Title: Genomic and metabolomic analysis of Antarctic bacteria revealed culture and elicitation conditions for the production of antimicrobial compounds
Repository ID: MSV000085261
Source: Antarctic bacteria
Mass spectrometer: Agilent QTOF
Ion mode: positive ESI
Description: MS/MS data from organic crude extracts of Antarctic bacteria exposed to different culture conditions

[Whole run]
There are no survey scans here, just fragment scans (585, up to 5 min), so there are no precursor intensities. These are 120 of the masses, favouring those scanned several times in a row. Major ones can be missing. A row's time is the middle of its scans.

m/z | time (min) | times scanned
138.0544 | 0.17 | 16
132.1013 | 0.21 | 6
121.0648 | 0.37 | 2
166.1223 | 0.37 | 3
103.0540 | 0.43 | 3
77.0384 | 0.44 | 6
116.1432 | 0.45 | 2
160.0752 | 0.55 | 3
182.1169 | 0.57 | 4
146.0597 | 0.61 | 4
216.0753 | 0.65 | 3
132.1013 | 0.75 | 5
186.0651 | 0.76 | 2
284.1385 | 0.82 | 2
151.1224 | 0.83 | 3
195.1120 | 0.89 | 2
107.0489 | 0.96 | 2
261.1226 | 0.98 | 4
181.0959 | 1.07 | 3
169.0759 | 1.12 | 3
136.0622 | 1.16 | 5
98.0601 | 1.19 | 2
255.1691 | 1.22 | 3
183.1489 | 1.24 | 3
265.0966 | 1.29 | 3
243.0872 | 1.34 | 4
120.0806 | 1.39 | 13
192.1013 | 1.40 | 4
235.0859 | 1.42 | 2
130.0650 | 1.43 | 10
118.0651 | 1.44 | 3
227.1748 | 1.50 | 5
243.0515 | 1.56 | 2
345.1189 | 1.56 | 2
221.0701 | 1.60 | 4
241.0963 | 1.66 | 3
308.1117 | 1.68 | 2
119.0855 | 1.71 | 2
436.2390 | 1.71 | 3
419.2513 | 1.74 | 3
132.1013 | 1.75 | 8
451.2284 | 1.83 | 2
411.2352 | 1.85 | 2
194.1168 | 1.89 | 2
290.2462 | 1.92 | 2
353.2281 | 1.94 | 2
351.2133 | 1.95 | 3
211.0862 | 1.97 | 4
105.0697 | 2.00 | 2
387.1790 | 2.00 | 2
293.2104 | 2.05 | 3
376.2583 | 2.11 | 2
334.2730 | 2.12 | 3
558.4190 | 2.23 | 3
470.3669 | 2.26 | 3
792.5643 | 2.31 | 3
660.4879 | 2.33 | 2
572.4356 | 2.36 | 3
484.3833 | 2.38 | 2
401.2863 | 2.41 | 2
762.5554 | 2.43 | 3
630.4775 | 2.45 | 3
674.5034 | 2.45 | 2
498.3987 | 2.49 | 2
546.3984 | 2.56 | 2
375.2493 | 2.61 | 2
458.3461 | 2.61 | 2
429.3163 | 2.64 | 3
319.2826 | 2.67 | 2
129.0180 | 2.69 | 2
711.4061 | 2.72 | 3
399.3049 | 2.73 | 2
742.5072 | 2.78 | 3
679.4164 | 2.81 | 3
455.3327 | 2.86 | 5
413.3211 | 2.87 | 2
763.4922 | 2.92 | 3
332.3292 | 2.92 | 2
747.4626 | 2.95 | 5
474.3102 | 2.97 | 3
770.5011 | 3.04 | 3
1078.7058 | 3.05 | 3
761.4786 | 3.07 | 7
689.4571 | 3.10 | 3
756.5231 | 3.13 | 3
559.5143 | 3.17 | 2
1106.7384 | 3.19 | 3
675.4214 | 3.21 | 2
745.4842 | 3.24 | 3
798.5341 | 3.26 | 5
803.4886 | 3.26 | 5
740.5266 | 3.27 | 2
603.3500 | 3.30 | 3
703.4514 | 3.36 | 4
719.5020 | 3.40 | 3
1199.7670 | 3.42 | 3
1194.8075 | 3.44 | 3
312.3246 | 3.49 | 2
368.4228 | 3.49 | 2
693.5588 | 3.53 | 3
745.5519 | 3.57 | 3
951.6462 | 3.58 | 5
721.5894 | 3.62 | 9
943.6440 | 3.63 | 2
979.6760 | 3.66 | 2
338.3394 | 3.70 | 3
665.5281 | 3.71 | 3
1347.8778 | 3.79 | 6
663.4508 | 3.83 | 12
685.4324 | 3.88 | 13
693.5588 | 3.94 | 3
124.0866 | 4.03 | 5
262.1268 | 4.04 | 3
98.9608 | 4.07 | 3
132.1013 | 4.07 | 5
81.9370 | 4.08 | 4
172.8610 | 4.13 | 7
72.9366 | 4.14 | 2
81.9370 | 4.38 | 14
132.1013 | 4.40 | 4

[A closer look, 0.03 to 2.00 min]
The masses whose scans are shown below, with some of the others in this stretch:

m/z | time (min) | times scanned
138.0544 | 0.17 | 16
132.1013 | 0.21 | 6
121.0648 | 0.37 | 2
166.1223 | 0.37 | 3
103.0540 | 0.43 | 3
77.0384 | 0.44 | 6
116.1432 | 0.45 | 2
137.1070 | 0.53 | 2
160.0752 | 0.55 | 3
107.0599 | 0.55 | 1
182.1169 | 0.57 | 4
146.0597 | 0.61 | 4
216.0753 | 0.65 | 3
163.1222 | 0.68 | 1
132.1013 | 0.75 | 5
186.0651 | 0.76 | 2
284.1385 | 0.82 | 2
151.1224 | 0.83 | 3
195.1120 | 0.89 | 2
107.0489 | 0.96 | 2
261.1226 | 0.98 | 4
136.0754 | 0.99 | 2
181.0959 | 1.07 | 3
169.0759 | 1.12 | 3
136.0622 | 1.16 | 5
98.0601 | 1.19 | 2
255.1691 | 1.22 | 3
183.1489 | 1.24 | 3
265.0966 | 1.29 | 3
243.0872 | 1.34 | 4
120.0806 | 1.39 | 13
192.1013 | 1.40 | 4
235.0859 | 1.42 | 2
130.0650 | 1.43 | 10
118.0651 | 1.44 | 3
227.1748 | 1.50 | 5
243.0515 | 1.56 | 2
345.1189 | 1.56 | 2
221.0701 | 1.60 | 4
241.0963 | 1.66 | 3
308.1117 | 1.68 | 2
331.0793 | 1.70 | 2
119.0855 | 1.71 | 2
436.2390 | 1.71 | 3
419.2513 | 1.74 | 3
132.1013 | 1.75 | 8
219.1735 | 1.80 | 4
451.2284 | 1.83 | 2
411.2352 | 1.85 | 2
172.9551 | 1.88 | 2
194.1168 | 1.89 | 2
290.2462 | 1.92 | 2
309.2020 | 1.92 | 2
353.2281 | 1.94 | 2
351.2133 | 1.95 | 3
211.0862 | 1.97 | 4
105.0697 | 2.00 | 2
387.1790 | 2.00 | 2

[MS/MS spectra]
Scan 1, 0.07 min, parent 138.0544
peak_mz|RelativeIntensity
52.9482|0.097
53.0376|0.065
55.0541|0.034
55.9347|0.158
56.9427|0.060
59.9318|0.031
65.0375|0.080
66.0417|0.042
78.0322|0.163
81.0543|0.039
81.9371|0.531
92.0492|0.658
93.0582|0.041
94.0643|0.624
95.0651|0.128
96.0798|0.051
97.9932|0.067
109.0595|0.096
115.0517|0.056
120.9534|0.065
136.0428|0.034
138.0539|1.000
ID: The ion is C7H8NO2+. Likely class: Pyridines and derivatives.
Peak assignments:
- 138.0539: C7H8NO2+ (precursor)
- 94.0643: C6H8N+ (loss of CO2)
- 92.0492: C6H6N+ (loss of CH2O2)
- 78.0322: C5H4N+ (loss of C2H4O2)
- 65.0375: C5H5+ (loss of C2H3NO2)
- 55.0541: C4H7+ (loss of C3HNO2)
- 53.0376: C4H5+ (loss of C3H3NO2)

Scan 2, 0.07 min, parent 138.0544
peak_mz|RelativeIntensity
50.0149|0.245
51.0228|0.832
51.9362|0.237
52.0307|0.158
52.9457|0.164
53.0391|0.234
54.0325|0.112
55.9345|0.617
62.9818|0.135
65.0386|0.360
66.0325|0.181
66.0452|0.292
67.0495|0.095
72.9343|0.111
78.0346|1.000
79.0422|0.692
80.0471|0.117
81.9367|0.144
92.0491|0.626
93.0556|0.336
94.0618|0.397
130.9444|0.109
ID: The ion is C7H8NO2+.
Peak assignments:
- 92.0491: C6H6N+ (loss of CH2O2)
- 78.0346: C5H4N+ (loss of C2H4O2)
- 66.0325: C4H4N+ (loss of C3H4O2)
- 65.0386: C5H5+ (loss of C2H3NO2)
- 54.0325: C3H4N+ (loss of C4H4O2)
- 53.0391: C4H5+ (loss of C3H3NO2)
- 51.0228: C4H3+ (loss of C3H5NO2)

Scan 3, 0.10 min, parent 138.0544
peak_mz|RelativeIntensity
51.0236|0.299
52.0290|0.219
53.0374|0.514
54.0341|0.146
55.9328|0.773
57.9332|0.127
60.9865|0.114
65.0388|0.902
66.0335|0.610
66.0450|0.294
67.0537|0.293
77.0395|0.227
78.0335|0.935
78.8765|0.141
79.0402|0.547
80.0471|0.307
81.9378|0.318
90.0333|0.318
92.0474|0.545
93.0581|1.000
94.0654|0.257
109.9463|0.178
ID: C7H7NO2, [M+H]+: Trigonelline or an isomer (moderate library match). C[n+]1cccc(C(=O)[O-])c1.
Peak assignments:
- 94.0654: C6H8N+ (loss of CO2)
- 78.0335: C5H4N+ (loss of C2H4O2)
- 77.0395: C6H5+ (loss of CH3NO2)
- 67.0537: C5H7+ (loss of C2HNO2)
- 66.0335: C4H4N+ (loss of C3H4O2)
- 65.0388: C5H5+ (loss of C2H3NO2)
- 53.0374: C4H5+ (loss of C3H3NO2)
- 51.0236: C4H3+ (loss of C3H5NO2)

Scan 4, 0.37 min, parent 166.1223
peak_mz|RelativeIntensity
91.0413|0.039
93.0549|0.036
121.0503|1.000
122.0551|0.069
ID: Tentative composition C10H16NO+. Much of the strong signal is not assigned to this ion.

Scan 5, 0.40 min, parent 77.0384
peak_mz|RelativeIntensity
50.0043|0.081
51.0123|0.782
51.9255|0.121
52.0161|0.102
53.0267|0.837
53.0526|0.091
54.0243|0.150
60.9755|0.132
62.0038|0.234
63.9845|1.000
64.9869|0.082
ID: The ion is C6H5+. May be an in-source fragment. Much of the strong signal is not assigned to this ion.

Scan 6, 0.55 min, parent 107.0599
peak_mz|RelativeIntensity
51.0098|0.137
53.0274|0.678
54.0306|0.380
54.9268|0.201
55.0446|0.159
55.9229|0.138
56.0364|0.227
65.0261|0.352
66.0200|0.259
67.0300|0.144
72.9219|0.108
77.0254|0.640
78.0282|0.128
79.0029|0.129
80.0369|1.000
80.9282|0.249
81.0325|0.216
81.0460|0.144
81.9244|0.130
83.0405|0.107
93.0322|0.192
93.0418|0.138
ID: Likely formula C6H6N2 ([M+H]+, ion C6H7N2+).
Peak assignments:
- 81.0460: C4H5N2+ (loss of C2H2)
- 67.0300: C3H3N2+ (loss of C3H4)

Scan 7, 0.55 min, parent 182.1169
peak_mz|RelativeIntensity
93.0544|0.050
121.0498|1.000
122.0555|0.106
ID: Tentative composition C10H16NO2+. A better scan would help confirm this. Much of the strong signal is not assigned to this ion.

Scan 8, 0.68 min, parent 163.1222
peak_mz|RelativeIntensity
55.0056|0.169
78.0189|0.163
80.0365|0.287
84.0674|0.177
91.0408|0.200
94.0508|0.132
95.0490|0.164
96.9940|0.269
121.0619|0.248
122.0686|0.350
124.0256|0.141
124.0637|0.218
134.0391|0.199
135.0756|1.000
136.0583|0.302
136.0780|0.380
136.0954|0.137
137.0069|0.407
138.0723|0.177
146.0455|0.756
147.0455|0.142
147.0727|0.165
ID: No confident formula. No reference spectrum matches.

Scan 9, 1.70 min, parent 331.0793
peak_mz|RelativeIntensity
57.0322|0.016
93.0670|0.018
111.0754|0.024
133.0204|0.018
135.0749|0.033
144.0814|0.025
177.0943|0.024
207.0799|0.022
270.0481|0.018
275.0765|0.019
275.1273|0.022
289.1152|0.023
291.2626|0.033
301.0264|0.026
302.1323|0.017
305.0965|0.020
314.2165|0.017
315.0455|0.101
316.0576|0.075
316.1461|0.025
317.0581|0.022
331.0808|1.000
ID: Tentative composition C17H15O7+.

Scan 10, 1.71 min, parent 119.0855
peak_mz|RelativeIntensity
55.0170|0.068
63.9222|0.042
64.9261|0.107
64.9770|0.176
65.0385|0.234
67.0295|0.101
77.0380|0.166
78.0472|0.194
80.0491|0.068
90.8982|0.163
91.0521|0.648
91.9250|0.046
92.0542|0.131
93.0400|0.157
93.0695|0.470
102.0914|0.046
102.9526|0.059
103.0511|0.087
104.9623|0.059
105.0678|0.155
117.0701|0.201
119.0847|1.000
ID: The ion is C9H11+.

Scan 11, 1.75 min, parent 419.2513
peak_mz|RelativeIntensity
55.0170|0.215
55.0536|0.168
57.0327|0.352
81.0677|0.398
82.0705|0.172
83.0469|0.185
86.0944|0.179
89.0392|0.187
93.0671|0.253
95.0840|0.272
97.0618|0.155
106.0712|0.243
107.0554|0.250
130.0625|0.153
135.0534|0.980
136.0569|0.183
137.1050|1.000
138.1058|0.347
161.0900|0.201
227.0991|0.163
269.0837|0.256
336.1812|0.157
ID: Small ions: 161.0900 C6H13N2O3+, 89.0392 C7H5+, 57.0327 C3H5O+, 55.0536 C4H7+, 55.0170 C3H3O+. No confident formula. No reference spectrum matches.

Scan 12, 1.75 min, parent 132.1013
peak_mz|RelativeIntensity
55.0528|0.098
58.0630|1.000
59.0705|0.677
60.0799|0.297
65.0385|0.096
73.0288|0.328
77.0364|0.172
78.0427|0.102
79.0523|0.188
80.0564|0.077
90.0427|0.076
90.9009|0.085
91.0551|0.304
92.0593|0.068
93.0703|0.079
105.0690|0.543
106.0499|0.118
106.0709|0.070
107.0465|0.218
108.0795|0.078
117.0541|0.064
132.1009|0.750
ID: Likely formula C6H13NO2 ([M+H]+, ion C6H14NO2+). Much of the strong signal is not assigned to this ion.

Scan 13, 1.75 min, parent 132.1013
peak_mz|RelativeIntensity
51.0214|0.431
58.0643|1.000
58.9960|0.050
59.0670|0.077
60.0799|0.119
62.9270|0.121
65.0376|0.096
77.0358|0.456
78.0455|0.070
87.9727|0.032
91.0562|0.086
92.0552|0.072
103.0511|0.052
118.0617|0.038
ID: Likely formula C6H13NO2 ([M+H]+, ion C6H14NO2+). A better scan would help confirm this.
Peak assignments:
- 65.0376: C5H5+
- 60.0799: C3H10N+ (loss of C3H4O2)
- 58.0643: C3H8N+ (loss of C3H6O2)
- 51.0214: C4H3+

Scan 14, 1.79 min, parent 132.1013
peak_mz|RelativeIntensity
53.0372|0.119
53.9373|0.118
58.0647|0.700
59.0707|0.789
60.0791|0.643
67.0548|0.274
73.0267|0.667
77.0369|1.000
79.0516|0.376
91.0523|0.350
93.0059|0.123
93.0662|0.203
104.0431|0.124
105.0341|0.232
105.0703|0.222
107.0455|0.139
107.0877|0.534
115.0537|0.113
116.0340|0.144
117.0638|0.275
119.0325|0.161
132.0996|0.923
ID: Small ions: 73.0267 C3H5O2+, 60.0791 C3H10N+, 58.0647 C3H8N+. No confident formula. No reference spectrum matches.

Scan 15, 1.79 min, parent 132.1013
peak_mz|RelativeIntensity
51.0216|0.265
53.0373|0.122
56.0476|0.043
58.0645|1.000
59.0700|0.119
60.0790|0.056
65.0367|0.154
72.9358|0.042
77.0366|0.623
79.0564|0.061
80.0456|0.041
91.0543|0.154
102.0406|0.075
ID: Likely formula C6H13NO2 ([M+H]+, ion C6H14NO2+). A better scan would help confirm this.
Peak assignments:
- 65.0367: C5H5+
- 60.0790: C3H10N+ (loss of C3H4O2)
- 58.0645: C3H8N+ (loss of C3H6O2)
- 53.0373: C4H5+
- 51.0216: C4H3+

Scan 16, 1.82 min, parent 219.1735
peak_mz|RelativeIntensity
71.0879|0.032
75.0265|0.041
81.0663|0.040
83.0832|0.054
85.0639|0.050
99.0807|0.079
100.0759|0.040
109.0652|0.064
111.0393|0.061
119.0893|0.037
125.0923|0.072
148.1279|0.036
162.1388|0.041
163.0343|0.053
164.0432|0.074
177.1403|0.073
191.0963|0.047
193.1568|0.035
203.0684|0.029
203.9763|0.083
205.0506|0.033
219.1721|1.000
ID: Tentative composition C15H23O+.

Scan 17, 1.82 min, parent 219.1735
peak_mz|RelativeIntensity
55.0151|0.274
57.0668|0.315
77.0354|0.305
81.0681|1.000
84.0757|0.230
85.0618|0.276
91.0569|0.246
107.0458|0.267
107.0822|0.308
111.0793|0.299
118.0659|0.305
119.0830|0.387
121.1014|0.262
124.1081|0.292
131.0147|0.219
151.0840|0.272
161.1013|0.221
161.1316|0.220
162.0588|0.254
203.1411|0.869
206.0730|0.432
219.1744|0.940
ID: Tentative composition C15H23O+. Much of the strong signal is not assigned to this ion.

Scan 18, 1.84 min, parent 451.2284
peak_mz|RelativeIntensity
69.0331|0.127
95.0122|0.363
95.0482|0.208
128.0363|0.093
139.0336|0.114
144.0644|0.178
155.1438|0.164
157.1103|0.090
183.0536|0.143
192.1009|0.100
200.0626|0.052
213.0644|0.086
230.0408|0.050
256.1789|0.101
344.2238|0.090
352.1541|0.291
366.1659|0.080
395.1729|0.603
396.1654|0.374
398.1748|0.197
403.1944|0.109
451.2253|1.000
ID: The ion is C22H36NaO8+. This ion alone may not settle the call. Much of the strong signal is not assigned to this ion.

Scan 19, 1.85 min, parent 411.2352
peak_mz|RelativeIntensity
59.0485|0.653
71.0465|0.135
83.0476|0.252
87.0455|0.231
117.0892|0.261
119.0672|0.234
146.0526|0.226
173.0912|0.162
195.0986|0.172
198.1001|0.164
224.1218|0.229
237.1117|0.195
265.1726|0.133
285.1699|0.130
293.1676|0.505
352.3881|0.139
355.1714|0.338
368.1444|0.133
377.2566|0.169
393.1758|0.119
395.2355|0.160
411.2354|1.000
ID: Tentative composition C22H35O7+. This ion alone may not settle the call.

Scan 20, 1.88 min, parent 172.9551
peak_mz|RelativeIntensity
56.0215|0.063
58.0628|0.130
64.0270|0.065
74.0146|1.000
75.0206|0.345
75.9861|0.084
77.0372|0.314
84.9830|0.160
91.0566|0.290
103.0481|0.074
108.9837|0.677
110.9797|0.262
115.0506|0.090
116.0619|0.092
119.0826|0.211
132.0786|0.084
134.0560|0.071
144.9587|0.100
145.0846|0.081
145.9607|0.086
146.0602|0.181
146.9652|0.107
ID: Tentative composition C7H3Cl2O+. May be an in-source fragment. Much of the strong signal is not assigned to this ion.

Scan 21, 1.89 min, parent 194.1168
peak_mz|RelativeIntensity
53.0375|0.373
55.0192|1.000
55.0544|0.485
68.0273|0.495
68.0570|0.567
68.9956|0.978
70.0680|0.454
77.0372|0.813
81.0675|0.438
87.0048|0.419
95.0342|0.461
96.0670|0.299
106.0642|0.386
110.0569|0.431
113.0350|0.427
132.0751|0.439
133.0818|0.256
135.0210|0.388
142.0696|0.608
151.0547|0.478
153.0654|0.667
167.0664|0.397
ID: The ion is C11H16NO2+. Much of the strong signal is not assigned to this ion.

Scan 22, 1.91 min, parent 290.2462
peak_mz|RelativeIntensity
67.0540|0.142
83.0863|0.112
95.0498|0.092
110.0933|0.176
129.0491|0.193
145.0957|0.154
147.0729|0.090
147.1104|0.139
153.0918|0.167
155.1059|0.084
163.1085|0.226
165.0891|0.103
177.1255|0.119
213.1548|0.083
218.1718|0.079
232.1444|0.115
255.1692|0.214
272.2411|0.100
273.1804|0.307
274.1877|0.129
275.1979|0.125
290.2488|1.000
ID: Tentative composition C19H32NO+. Much of the strong signal is not assigned to this ion.

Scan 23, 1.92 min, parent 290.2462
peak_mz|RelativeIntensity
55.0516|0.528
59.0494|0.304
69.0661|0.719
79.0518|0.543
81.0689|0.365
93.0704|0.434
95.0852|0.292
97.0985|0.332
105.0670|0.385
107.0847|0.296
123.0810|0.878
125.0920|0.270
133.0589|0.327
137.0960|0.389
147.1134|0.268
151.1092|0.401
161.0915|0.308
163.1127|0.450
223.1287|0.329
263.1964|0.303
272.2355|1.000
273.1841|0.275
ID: Tentative composition C19H32NO+. Much of the strong signal is not assigned to this ion.

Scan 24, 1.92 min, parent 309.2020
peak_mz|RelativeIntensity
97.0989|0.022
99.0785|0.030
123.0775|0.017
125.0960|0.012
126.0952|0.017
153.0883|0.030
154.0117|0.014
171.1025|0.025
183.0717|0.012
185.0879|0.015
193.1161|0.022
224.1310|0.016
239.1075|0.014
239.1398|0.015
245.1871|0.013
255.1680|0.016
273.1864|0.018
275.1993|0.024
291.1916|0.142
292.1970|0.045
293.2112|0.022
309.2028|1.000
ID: Tentative composition C18H29O4+. This ion alone may not settle the call.

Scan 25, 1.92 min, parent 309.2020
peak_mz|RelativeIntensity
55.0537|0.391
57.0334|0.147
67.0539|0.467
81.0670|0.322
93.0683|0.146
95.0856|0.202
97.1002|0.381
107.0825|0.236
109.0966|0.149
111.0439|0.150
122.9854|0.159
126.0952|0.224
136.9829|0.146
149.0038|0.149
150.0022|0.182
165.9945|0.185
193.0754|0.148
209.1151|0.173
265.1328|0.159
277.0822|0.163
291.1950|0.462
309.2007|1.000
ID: Small ions: 97.1002 C7H13+, 95.0856 C7H11+, 57.0334 C3H5O+, 55.0537 C4H7+. No confident formula. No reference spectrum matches.

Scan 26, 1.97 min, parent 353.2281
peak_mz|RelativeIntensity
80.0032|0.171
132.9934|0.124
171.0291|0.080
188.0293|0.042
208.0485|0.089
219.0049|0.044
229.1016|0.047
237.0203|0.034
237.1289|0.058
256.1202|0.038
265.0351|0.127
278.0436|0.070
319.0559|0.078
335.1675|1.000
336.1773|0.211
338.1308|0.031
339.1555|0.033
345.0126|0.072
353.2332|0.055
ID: Tentative composition C18H34NaO5+. A better scan would help confirm this.

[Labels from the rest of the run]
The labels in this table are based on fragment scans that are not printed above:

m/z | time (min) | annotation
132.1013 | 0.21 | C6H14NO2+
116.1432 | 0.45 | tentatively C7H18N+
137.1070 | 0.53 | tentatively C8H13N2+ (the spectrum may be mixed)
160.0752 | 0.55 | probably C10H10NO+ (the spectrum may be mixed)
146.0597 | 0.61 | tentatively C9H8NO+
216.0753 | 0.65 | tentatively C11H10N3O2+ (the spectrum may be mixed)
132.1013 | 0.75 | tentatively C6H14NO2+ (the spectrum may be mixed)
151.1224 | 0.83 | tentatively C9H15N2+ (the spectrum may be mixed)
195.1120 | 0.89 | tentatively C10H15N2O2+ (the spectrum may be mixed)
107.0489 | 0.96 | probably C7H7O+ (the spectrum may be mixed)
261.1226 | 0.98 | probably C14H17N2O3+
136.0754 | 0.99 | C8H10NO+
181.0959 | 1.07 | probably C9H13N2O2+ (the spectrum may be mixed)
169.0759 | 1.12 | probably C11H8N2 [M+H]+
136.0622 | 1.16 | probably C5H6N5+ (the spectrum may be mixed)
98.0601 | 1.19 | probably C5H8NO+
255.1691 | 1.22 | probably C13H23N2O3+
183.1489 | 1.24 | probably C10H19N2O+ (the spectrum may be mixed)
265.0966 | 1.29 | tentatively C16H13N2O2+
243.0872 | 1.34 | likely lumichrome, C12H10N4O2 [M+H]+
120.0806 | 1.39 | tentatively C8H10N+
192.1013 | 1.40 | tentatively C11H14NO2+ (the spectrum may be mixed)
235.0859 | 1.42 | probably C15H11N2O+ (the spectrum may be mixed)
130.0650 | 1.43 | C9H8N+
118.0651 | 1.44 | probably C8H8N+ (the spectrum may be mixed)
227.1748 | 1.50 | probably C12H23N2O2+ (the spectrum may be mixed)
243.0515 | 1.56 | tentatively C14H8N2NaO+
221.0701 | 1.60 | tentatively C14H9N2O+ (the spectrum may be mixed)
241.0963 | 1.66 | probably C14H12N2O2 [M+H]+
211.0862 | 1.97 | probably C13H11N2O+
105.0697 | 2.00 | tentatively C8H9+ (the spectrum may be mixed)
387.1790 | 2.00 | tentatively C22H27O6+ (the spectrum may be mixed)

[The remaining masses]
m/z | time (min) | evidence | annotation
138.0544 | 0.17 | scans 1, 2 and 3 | tentatively Trigonelline or an isomer, C7H7NO2 [M+H]+
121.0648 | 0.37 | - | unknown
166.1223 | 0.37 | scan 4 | tentatively C10H16NO+ (the spectrum may be mixed)
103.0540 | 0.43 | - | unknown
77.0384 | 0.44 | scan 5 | probably C6H5+ (the spectrum may be mixed)
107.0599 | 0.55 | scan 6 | probably C6H6N2 [M+H]+
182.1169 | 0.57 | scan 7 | tentatively C10H16NO2+ (the spectrum may be mixed)
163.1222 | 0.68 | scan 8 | unknown
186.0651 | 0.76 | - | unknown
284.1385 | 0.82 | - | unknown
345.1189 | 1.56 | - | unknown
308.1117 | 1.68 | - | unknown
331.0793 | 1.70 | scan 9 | tentatively C17H15O7+
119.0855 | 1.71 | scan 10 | probably C9H11+
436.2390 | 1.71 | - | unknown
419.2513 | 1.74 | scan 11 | unknown
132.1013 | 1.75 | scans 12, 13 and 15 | probably C6H13NO2 [M+H]+ (the spectrum may be mixed)
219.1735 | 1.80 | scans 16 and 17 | tentatively C15H23O+
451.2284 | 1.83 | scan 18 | probably C22H36NaO8+ (the spectrum may be mixed)
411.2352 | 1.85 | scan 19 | tentatively C22H35O7+
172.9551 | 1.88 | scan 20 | tentatively C7H3Cl2O+ (the spectrum may be mixed)
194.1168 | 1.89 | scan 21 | probably C11H16NO2+ (the spectrum may be mixed)
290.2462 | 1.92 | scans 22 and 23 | tentatively C19H32NO+ (the spectrum may be mixed)
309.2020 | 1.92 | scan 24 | tentatively C18H29O4+
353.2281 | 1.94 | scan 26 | tentatively C18H34NaO5+
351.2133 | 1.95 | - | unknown